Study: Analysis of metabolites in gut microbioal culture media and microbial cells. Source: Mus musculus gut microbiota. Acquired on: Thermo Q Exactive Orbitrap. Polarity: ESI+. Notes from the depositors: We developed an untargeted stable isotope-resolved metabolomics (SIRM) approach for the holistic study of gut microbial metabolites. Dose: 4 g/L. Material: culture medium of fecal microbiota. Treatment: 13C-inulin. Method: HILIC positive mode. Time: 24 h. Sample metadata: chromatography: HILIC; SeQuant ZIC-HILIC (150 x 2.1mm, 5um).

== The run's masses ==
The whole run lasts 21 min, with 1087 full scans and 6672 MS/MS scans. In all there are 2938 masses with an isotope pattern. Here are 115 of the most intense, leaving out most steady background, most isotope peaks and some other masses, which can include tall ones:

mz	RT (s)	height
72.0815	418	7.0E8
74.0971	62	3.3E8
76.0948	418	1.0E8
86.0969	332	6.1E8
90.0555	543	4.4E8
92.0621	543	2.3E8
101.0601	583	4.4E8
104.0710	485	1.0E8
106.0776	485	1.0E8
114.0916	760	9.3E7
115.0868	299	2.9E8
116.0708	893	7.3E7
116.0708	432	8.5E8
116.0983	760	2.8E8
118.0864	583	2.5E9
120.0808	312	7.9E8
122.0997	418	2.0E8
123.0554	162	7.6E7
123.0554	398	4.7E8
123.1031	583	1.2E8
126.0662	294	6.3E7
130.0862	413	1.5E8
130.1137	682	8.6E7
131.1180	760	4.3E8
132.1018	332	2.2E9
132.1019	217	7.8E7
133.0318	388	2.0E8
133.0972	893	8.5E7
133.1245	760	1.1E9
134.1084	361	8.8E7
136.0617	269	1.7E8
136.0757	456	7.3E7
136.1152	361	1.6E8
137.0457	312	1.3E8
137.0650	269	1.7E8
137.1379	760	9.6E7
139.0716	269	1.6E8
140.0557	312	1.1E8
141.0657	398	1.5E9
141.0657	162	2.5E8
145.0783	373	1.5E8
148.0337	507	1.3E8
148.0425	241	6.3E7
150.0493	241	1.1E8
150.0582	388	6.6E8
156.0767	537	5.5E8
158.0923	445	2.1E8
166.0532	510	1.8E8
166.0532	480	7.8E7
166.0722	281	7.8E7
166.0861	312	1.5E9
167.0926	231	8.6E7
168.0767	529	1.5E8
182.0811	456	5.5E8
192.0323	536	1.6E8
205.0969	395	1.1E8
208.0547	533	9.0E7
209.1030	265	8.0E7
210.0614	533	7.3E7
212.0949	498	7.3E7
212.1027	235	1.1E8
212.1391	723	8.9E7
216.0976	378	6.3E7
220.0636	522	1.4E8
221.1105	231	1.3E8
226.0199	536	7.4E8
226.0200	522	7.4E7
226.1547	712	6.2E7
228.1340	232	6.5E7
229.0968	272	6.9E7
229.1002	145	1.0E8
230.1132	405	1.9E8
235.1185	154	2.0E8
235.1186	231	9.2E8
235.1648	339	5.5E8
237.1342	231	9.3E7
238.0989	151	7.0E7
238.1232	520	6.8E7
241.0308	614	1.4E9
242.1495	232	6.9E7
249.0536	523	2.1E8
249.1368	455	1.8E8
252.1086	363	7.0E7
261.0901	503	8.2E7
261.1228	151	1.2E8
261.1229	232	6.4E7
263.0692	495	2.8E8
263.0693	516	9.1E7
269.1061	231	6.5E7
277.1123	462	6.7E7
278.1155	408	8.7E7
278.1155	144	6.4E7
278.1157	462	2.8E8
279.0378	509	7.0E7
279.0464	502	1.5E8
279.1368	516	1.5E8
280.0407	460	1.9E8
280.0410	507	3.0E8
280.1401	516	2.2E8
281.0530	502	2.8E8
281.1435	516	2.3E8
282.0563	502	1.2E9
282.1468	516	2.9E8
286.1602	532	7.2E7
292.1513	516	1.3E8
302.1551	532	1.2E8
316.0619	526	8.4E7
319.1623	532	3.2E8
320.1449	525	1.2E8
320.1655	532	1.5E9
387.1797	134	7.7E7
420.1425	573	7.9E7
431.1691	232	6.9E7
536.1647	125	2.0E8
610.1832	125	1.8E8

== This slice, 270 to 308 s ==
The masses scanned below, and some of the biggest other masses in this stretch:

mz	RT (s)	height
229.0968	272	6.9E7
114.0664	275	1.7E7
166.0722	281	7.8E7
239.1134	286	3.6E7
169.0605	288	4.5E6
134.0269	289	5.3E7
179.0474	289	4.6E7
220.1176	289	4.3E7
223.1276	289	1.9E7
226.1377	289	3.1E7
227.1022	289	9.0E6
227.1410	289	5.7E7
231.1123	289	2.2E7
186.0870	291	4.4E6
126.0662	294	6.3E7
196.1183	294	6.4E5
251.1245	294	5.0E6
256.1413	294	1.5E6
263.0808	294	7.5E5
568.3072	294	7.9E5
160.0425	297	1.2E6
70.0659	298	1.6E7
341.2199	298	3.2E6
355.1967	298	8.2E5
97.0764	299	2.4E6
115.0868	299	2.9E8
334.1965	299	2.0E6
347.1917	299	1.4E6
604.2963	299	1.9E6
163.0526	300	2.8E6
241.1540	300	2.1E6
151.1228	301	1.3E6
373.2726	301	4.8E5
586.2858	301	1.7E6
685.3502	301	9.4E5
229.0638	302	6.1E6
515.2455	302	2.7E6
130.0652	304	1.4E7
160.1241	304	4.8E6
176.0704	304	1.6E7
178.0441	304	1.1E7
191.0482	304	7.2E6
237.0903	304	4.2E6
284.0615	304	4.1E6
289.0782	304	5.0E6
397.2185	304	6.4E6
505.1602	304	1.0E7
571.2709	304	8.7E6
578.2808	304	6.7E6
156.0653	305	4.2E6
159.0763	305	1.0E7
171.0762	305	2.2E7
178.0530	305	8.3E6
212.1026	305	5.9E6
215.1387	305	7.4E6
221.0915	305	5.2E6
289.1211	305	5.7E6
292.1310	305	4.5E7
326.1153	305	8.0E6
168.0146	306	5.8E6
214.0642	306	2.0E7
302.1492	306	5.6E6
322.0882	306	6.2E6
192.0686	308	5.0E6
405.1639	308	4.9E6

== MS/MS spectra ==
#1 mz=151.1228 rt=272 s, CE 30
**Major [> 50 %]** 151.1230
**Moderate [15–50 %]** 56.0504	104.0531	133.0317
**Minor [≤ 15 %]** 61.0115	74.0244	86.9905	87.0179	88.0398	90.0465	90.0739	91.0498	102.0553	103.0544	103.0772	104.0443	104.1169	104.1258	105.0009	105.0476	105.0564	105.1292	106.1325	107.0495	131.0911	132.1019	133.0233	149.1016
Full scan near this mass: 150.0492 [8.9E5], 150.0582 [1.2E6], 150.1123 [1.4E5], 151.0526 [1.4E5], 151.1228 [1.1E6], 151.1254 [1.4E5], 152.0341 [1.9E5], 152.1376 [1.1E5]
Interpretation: Best ion formula, uncertain: C9H15N2+.

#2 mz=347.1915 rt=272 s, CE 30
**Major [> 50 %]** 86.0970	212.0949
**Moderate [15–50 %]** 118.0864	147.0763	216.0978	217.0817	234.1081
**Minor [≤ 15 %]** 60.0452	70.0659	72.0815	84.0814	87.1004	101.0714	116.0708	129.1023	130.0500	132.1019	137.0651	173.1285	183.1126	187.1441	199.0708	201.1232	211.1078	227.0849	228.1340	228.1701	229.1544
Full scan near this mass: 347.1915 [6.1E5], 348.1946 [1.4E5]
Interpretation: [M+H]+ of C14H26N4O6; a weak lead is Ile-Ser-Gln, CCC(C)C(N)C(=O)NC(CO)C(=O)NC(CCC(N)=O)C(=O)O or something close to it. This scan alone may not settle the call.
Ranked candidates for C14H26N4O6 [M+H]+:
  Ile-Ser-Gln, CCC(C)C(N)C(=O)NC(CO)C(=O)NC(CCC(N)=O)C(=O)O: 0.24
  something else: 0.76
Assigned peaks:
  60.0452 C2H6NO+
  70.0659 C4H8N+
  72.0815 C4H10N+
  84.0814 C5H10N+
  86.0970 C5H12N+
  101.0714 C4H9N2O+
  116.0708 C5H10NO2+
  118.0864 C5H12NO2+
  129.1023 C6H13N2O+
  130.0500 C5H8NO3+
  132.1019 C6H14NO2+
  147.0763 C5H11N2O3+
  173.1285 C8H17N2O2+ loss of C6H10N2O4
  183.1126 C9H15N2O2+ loss of C5H12N2O4
  187.1441 C9H19N2O2+ loss of C5H8N2O4
  199.0708 C8H11N2O4+ loss of C6H16N2O2
  201.1232 C9H17N2O3+ loss of C5H10N2O3
  211.1078 C10H15N2O3+ loss of C4H12N2O3
  212.0949 C13H12N2O+•
  216.0978 C8H14N3O4+ loss of C6H13NO2
  217.0817 C8H13N2O5+ loss of C6H14N2O
  228.1701 C11H22N3O2+ loss of C3H5NO4
  229.1544 C11H21N2O3+ loss of C3H6N2O3
  234.1081 C8H16N3O5+ loss of C6H11NO

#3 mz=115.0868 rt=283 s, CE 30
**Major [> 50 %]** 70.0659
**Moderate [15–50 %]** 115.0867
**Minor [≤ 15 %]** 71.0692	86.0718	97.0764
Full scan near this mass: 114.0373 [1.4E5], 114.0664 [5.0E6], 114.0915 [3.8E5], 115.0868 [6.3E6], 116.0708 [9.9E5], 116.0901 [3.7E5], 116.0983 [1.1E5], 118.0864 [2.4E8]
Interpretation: Composition C5H11N2O+; not identified further.
Assigned peaks:
  70.0659 C4H8N+ loss of CH3NO
  97.0764 C5H9N2+ loss of H2O
  115.0867 precursor

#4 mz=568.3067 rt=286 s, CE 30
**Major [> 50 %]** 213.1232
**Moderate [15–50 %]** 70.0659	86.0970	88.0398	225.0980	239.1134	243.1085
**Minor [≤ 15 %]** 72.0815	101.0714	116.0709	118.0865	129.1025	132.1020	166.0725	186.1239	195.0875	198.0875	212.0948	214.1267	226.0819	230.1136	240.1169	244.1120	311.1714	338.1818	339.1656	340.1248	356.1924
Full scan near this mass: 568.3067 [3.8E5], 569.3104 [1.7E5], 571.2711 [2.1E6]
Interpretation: [M+H]+ of C25H41N7O8; a weak lead is CCC(C)C(NC(=O)C(CC(N)=O)NC(=O)C(N)CCC(N)=O)C(=O)N1CCCC1C(=O)N1CCCC1C(=O)O or something close to it. Likely class: Polypeptides.
Ranked candidates for C25H41N7O8 [M+H]+:
  CCC(C)C(NC(=O)C(CC(N)=O)NC(=O)C(N)CCC(N)=O)C(=O)N1CCCC1C(=O)N1CCCC1C(=O)O: 0.32
  CC(C)CC(NC(=O)C(CC(N)=O)NC(=O)C(N)CCC(N)=O)C(=O)N1CCCC1C(=O)N1CCCC1C(=O)O (in silico): 0.04
  something else: 0.64
Assigned peaks:
  70.0659 C4H8N+
  86.0970 C5H12N+
  88.0398 C3H6NO2+
  101.0714 C4H9N2O+
  116.0709 C5H10NO2+
  186.1239 C8H16N3O2+
  198.0875 C8H12N3O3+
  213.1232 C10H17N2O3+
  226.0819 C9H12N3O4+
  356.1924 C15H26N5O5+

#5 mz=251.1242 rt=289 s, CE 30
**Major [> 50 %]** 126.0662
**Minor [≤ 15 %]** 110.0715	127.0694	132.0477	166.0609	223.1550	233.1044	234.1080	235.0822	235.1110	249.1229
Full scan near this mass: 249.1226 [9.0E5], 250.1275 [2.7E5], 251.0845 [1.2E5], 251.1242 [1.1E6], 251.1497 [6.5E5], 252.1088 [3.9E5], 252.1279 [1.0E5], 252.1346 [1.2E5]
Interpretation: Possibly a dimer of the ion at 126.0662. By mass alone: 126.0662 C5H8N3O+, 110.0715 C5H8N3+.

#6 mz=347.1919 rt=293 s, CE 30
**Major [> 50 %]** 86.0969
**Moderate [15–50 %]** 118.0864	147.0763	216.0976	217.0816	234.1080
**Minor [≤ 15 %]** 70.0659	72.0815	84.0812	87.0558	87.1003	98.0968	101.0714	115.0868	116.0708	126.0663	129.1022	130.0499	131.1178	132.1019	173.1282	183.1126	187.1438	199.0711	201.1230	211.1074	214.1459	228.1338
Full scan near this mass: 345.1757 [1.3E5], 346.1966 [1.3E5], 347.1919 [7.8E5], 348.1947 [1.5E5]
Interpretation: [M+H]+ of C14H26N4O6; a weak lead is Ile-Asn-Thr, CCC(C)C(N)C(=O)NC(CC(N)=O)C(=O)NC(C(=O)O)C(C)O or something close to it. Likely class: Polypeptides.
Ranked candidates for C14H26N4O6 [M+H]+:
  Ile-Asn-Thr, CCC(C)C(N)C(=O)NC(CC(N)=O)C(=O)NC(C(=O)O)C(C)O: 0.42
  Leu-Asn-Thr, CC(C)CC(N)C(=O)NC(CC(N)=O)C(=O)NC(C(=O)O)C(C)O: 0.07
  something else: 0.51
Assigned peaks:
  70.0659 C4H8N+
  72.0815 C4H10N+
  84.0812 C5H10N+
  86.0969 C5H12N+
  87.0558 C3H7N2O+
  98.0968 C6H12N+
  101.0714 C4H9N2O+
  115.0868 C5H11N2O+
  116.0708 C5H10NO2+
  118.0864 C5H12NO2+
  126.0663 C5H8N3O+
  129.1022 C6H13N2O+
  130.0499 C5H8NO3+
  131.1178 C6H15N2O+
  132.1019 C6H14NO2+
  147.0763 C5H11N2O3+
  173.1282 C8H17N2O2+ loss of C6H10N2O4
  183.1126 C9H15N2O2+ loss of C5H12N2O4
  187.1438 C9H19N2O2+ loss of C5H8N2O4
  199.0711 C8H11N2O4+ loss of C6H16N2O2
  201.1230 C9H17N2O3+ loss of C5H10N2O3
  211.1074 C10H15N2O3+ loss of C4H12N2O3
  216.0976 C8H14N3O4+ loss of C6H13NO2
  217.0816 C8H13N2O5+ loss of C6H14N2O
  228.1338 C10H18N3O3+ loss of C4H9NO3
  234.1080 C8H16N3O5+ loss of C6H11NO

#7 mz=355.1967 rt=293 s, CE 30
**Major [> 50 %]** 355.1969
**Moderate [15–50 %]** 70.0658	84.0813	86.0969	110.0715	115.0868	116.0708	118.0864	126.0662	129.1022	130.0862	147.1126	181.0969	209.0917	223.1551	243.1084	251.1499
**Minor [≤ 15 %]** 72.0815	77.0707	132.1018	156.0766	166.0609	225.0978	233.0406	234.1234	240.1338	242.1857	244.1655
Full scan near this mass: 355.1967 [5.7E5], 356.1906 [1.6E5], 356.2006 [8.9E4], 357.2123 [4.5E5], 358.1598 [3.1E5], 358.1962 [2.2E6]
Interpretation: Best ion formula, uncertain: C16H27N4O5+.
Ranked candidates for C16H26N4O5 [M+H]+:
  PyroGlu-Pro-Lys, NCCCCC(NC(=O)C1CCCN1C(=O)C1CCC(=O)N1)C(=O)O: 0.13
  C=CC(=O)NCC(=O)N1CCCC1C(=O)NC(CCCCN)C(=O)O (in silico): 0.03
  something else: 0.84
Assigned peaks:
  70.0658 C4H8N+
  72.0815 C4H10N+
  77.0707 C2H9N2O+
  84.0813 C5H10N+
  86.0969 C5H12N+
  110.0715 C5H8N3+
  115.0868 C5H11N2O+
  116.0708 C5H10NO2+
  118.0864 C5H12NO2+
  126.0662 C5H8N3O+
  129.1022 C6H13N2O+
  130.0862 C6H12NO2+
  132.1018 C6H14NO2+
  147.1126 C6H15N2O2+
  156.0766 C6H10N3O2+ loss of C10H17NO3
  166.0609 C7H8N3O2+ loss of C9H19NO3
  181.0969 C9H13N2O2+ loss of C7H14N2O3
  209.0917 C10H13N2O3+ loss of C6H14N2O2
  223.1551 C11H19N4O+ loss of C5H8O4
  225.0978 C9H13N4O3+ loss of C7H14O2
  234.1234 C12H16N3O2+ loss of C4H11NO3
  240.1338 C11H18N3O3+ loss of C5H9NO2
  242.1857 C12H24N3O2+ loss of C4H3NO3
  243.1084 C9H15N4O4+ loss of C7H12O
  244.1655 C11H22N3O3+ loss of C5H5NO2
  251.1499 C12H19N4O2+ loss of C4H8O3
  355.1969 precursor

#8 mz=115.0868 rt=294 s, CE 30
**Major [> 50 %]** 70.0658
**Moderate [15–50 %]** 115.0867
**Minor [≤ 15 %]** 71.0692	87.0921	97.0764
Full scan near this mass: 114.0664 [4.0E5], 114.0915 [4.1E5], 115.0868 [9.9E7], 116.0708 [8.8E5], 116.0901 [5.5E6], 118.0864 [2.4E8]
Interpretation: Composition C5H11N2O+; not identified further. Likely class: Carboxylic acids and derivatives.
Ranked candidates:
  3-aminopiperidin-2-one, NC1CCCNC1=O as [M+H]+: 0.15
  Ornithine, NCCCC(N)C(=O)O as [M+H-H2O]+: 0.15
  prolinamide, NC(=O)C1CCCN1 as [M+H]+: 0.04
  something else: 0.66
Assigned peaks:
  70.0658 C4H8N+ loss of CH3NO
  97.0764 C5H9N2+ loss of H2O
  115.0867 precursor

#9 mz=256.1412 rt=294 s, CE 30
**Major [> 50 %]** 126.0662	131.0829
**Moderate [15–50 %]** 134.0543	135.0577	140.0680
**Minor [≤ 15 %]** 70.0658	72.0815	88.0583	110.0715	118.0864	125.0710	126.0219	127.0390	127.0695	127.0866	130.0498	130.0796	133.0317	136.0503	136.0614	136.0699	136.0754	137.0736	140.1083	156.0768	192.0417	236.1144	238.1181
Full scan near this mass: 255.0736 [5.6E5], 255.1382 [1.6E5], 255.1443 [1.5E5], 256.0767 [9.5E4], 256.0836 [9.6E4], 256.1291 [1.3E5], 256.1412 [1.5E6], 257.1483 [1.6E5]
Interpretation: By mass alone: 126.0662 C5H8N3O+, 118.0864 C5H12NO2+, 110.0715 C5H8N3+, 70.0658 C4H8N+.

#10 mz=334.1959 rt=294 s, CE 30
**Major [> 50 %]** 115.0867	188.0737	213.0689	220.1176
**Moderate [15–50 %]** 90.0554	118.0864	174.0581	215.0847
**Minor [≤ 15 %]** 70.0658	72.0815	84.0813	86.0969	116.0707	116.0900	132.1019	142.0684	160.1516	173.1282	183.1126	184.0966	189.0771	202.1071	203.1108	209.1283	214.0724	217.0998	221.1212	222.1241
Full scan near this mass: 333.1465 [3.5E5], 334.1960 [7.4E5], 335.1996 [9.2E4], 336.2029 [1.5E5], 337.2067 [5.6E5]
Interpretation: By mass alone: 118.0864 C5H12NO2+, 115.0867 C5H11N2O+, 90.0554 C3H8NO2+, 86.0969 C5H12N+, 84.0813 C5H10N+, 72.0815 C4H10N+, 70.0658 C4H8N+.

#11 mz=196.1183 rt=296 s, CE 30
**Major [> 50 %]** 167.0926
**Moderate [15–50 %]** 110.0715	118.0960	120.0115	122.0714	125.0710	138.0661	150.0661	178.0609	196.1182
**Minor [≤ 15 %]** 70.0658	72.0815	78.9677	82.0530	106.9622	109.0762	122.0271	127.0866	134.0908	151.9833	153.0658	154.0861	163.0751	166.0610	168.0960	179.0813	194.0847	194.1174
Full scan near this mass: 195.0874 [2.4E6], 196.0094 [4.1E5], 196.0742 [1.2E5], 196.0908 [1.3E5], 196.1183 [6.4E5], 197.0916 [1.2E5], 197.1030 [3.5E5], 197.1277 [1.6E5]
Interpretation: By mass alone: 138.0661 C6H8N3O+, 122.0714 C6H8N3+, 72.0815 C4H10N+. Ranked ion formulas (unconfirmed): C8H14N5O+, score 0.34. The spectrum may be mixed.

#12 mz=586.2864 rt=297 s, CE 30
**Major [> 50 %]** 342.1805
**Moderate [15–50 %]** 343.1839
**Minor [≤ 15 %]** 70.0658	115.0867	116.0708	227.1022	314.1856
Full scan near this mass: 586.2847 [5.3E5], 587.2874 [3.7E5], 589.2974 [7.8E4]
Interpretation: No confident match or formula.

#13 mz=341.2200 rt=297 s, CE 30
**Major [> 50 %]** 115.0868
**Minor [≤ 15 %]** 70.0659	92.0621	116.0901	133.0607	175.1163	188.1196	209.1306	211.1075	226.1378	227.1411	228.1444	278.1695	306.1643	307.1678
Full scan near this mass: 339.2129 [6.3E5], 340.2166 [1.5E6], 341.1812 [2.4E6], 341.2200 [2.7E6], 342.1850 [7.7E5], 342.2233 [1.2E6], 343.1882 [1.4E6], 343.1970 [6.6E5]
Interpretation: By mass alone: 115.0868 C5H11N2O+, 70.0659 C4H8N+.

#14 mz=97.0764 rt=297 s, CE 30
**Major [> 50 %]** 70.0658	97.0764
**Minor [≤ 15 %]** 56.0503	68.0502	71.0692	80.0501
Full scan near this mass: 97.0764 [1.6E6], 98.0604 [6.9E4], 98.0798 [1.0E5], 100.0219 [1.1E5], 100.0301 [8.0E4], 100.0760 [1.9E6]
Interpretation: Composition C5H9N2+; not identified further.
Ranked candidates for C5H8N2 [M+H]+:
  5-ethyl-1H-imidazole, CCc1cnc[nH]1: 0.07
  4,5-dimethyl-1H-imidazole, Cc1nc[nH]c1C: 0.04
  something else: 0.89
Assigned peaks:
  68.0502 C4H6N+ loss of CH3N
  70.0658 C4H8N+ loss of HCN
  97.0764 precursor

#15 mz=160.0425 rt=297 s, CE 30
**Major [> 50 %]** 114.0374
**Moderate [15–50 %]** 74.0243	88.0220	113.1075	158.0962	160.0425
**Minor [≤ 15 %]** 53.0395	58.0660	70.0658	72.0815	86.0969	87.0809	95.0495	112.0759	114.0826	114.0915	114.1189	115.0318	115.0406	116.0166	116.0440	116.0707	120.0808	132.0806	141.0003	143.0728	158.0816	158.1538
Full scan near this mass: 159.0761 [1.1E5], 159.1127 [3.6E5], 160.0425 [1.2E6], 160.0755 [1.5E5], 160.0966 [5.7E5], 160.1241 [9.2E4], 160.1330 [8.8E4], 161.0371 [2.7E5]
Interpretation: Best ion formula, uncertain: C6H10NO2S+. Likely class: Carboxylic acids and derivatives.
Assigned peaks:
  53.0395 C4H5+ loss of C2H5NO2S
  58.0660 C3H8N+ loss of C3H2O2S
  70.0658 C4H8N+ loss of C2H2O2S
  72.0815 C4H10N+ loss of C2O2S
  74.0243 C2H4NO2+ loss of C4H6S
  88.0220 C3H6NS+ loss of C3H4O2
  95.0495 C6H7O+ loss of H3NOS
  112.0759 C6H10NO+ loss of OS
  114.0374 C5H8NS+ loss of CH2O2
  116.0166 C4H6NOS+ loss of C2H4O
  116.0707 C5H10NO2+ loss of CS
  160.0425 precursor

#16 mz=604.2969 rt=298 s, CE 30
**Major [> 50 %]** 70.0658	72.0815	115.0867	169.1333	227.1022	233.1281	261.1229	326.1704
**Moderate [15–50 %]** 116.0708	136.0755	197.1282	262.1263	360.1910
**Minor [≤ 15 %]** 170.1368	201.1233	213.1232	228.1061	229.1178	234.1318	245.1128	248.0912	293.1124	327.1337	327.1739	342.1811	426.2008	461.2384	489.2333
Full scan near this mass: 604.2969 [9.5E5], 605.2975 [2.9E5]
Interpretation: Likely formula C29H41N5O9 ([M+H]+, ion C29H42N5O9+). Likely class: Polypeptides.
Ranked candidates for C29H41N5O9 [M+H]+:
  beta-casochemotide-1, CC(C)C(NC(=O)C1CCCN1C(=O)C(N)Cc1ccc(O)cc1)C(=O)NC(CCC(=O)O)C(=O)N1CCCC1C(=O)O: 0.55
  something else: 0.45
Assigned peaks:
  70.0658 C4H8N+
  72.0815 C4H10N+
  115.0867 C5H11N2O+
  116.0708 C5H10NO2+
  136.0755 C8H10NO+
  169.1333 C9H17N2O+
  197.1282 C10H17N2O2+
  201.1233 C9H17N2O3+
  213.1232 C10H17N2O3+
  227.1022 C10H15N2O4+
  229.1178 C10H17N2O4+
  233.1281 C13H17N2O2+
  245.1128 C10H17N2O5+
  261.1229 C14H17N2O3+
  326.1704 C15H24N3O5+
  327.1337 C18H19N2O4+
  342.1811 C19H24N3O3+
  360.1910 C19H26N3O4+
  461.2384 C23H33N4O6+ loss of C6H9NO3
  489.2333 C24H33N4O7+ loss of C5H9NO2

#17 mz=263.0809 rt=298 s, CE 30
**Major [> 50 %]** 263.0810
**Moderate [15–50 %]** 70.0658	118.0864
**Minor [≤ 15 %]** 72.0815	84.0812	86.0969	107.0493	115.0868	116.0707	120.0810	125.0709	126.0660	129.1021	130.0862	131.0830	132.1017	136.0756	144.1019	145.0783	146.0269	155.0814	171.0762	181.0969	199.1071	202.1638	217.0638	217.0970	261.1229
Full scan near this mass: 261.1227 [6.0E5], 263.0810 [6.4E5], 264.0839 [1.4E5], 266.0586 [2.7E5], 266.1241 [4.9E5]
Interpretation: Best ion formula, uncertain: C16H11N2O2+. The call may need more than this one scan.

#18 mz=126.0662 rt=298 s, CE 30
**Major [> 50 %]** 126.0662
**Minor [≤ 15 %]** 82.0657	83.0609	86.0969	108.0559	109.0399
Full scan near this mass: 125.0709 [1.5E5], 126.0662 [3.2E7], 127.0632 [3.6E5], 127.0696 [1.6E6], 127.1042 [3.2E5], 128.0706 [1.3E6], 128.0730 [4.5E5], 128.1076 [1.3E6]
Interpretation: Composition C5H8N3O+; not identified further.
Assigned peaks:
  83.0609 C4H7N2+ loss of HNCO
  108.0559 C5H6N3+ loss of H2O
  109.0399 C5H5N2O+ loss of NH3
  126.0662 precursor

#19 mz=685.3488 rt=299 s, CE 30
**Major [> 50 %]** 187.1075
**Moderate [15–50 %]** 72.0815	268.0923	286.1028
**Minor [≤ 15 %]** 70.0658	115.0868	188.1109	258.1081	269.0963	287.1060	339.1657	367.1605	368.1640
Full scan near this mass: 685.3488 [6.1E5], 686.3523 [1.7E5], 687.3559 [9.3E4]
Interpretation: By mass alone: 115.0868 C5H11N2O+, 72.0815 C4H10N+, 70.0658 C4H8N+.

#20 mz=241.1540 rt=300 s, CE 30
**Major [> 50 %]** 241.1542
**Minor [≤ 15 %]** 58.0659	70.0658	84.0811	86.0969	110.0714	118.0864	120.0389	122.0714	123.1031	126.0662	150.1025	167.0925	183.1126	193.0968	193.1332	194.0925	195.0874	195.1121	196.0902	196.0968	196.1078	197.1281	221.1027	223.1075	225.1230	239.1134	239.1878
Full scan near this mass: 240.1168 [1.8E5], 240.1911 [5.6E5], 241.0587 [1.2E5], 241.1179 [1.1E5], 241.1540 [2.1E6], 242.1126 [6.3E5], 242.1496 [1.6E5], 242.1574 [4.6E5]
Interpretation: Best ion formula, uncertain: C12H21N2O3+. The call may need more than this one scan.

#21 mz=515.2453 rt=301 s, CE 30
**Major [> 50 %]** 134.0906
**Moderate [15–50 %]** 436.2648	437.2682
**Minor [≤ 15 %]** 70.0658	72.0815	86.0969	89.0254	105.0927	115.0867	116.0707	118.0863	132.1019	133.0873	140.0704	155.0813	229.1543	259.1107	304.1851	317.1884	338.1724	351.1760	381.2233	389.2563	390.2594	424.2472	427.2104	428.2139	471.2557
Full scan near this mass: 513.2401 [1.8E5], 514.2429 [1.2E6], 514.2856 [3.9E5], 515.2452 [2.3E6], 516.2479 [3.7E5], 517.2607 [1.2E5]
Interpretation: By mass alone: 118.0863 C5H12NO2+, 116.0707 C5H10NO2+, 115.0867 C5H11N2O+, 86.0969 C5H12N+, 70.0658 C4H8N+.

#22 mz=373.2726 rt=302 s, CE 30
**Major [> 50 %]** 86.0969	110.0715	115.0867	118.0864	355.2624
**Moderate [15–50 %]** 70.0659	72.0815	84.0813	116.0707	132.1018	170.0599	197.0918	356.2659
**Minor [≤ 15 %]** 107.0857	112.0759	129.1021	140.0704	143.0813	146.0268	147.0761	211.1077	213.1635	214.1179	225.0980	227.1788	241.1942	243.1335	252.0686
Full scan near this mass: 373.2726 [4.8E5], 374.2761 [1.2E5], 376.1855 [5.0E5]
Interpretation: Neutral losses: H2O to 355.2624. By mass alone: 147.0761 C5H11N2O3+, 143.0813 C6H11N2O2+, 118.0864 C5H12NO2+, 116.0707 C5H10NO2+, 115.0867 C5H11N2O+, 112.0759 C6H10NO+, 110.0715 C5H8N3+, 107.0857 C8H11+, 86.0969 C5H12N+, 84.0813 C5H10N+, 72.0815 C4H10N+, 70.0659 C4H8N+. Often a marker: 110.0715 (histidine immonium), 86.0969 (leucine or isoleucine immonium), 84.0813 (lysine or pipecolate immonium); isomers are possible.

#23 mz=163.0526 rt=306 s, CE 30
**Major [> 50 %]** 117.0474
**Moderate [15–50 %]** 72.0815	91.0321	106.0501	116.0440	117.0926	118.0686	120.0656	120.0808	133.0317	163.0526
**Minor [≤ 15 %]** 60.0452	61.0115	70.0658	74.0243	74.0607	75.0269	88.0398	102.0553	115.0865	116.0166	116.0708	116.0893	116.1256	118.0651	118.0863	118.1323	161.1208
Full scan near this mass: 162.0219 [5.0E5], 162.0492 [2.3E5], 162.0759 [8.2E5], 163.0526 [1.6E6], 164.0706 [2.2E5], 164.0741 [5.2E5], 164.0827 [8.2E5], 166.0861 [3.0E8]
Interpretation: Best ion formula, uncertain: C5H11N2O2S+. The call may need more than this one scan.
Ranked candidates for C5H10N2O2S [M+H]+:
  2-amino-3-(2-iminoethylsulfanyl)propanoic acid, N=CCSCC(N)C(=O)O: 0.10
  NCC1NC(C(=O)O)CS1 (in silico): 0.03
  something else: 0.87
Assigned peaks:
  60.0452 C2H6NO+ loss of C3H5NOS
  61.0115 C2H5S+ loss of C3H6N2O2
  70.0658 C4H8N+ loss of CH3NO2S
  72.0815 C4H10N+ loss of CHNO2S
  74.0243 C2H4NO2+ loss of C3H7NS
  74.0607 C3H8NO+ loss of C2H3NOS
  75.0269 C3H7S+ loss of C2H4N2O2
  88.0398 C3H6NO2+ loss of C2H5NS
  91.0321 C2H7N2S+ loss of C3H4O2
  102.0553 C4H8NO2+ loss of CH3NS
  115.0865 C5H11N2O+ loss of OS
  116.0166 C4H6NOS+ loss of CH5NO
  116.0708 C5H10NO2+ loss of HNS
  117.0474 C4H9N2S+ loss of CH2O2
  163.0526 precursor

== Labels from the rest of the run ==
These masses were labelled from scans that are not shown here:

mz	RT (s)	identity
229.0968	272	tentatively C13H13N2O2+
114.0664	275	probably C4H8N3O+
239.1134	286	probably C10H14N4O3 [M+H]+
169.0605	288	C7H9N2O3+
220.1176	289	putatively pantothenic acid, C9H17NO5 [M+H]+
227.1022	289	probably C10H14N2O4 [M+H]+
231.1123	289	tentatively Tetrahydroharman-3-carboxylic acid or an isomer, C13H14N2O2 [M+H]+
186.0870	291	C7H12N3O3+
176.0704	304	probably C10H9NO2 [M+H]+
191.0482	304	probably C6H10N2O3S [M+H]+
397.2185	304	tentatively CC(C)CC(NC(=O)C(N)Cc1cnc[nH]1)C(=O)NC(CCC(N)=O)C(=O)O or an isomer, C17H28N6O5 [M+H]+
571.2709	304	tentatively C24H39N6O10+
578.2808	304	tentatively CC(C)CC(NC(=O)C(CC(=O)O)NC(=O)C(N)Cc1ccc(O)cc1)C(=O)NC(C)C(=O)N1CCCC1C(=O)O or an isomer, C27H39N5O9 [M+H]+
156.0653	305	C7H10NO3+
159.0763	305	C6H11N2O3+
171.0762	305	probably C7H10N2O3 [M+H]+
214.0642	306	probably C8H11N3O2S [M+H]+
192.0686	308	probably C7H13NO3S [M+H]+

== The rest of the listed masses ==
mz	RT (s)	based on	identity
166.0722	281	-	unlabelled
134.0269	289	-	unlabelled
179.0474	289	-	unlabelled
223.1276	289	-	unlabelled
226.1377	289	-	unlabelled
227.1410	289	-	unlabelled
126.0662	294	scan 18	C5H8N3O+
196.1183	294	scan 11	unlabelled
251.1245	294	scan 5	unlabelled
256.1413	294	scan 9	unlabelled
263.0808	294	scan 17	tentatively C16H11N2O2+
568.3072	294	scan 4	tentatively CCC(C)C(NC(=O)C(CC(N)=O)NC(=O)C(N)CCC(N)=O)C(=O)N1CCCC1C(=O)N1CCCC1C(=O)O or an isomer, C25H41N7O8 [M+H]+
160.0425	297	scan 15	tentatively C6H10NO2S+
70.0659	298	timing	probably an in-source fragment of the molecule that gives 115.0868 (C5H11N2O+)
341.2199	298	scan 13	unlabelled
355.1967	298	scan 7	tentatively C16H27N4O5+
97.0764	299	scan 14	C5H9N2+
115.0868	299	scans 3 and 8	C5H11N2O+
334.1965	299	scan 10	unlabelled
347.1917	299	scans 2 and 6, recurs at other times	tentatively Ile-Ser-Gln or an isomer, C14H26N4O6 [M+H]+ (perhaps background, or a peak's tail)
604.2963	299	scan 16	probably C29H41N5O9 [M+H]+
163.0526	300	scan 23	tentatively C5H11N2O2S+
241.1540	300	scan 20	tentatively C12H21N2O3+
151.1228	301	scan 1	tentatively C9H15N2+
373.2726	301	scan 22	unlabelled
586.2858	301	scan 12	unlabelled
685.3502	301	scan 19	unlabelled
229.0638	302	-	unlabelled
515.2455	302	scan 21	unlabelled
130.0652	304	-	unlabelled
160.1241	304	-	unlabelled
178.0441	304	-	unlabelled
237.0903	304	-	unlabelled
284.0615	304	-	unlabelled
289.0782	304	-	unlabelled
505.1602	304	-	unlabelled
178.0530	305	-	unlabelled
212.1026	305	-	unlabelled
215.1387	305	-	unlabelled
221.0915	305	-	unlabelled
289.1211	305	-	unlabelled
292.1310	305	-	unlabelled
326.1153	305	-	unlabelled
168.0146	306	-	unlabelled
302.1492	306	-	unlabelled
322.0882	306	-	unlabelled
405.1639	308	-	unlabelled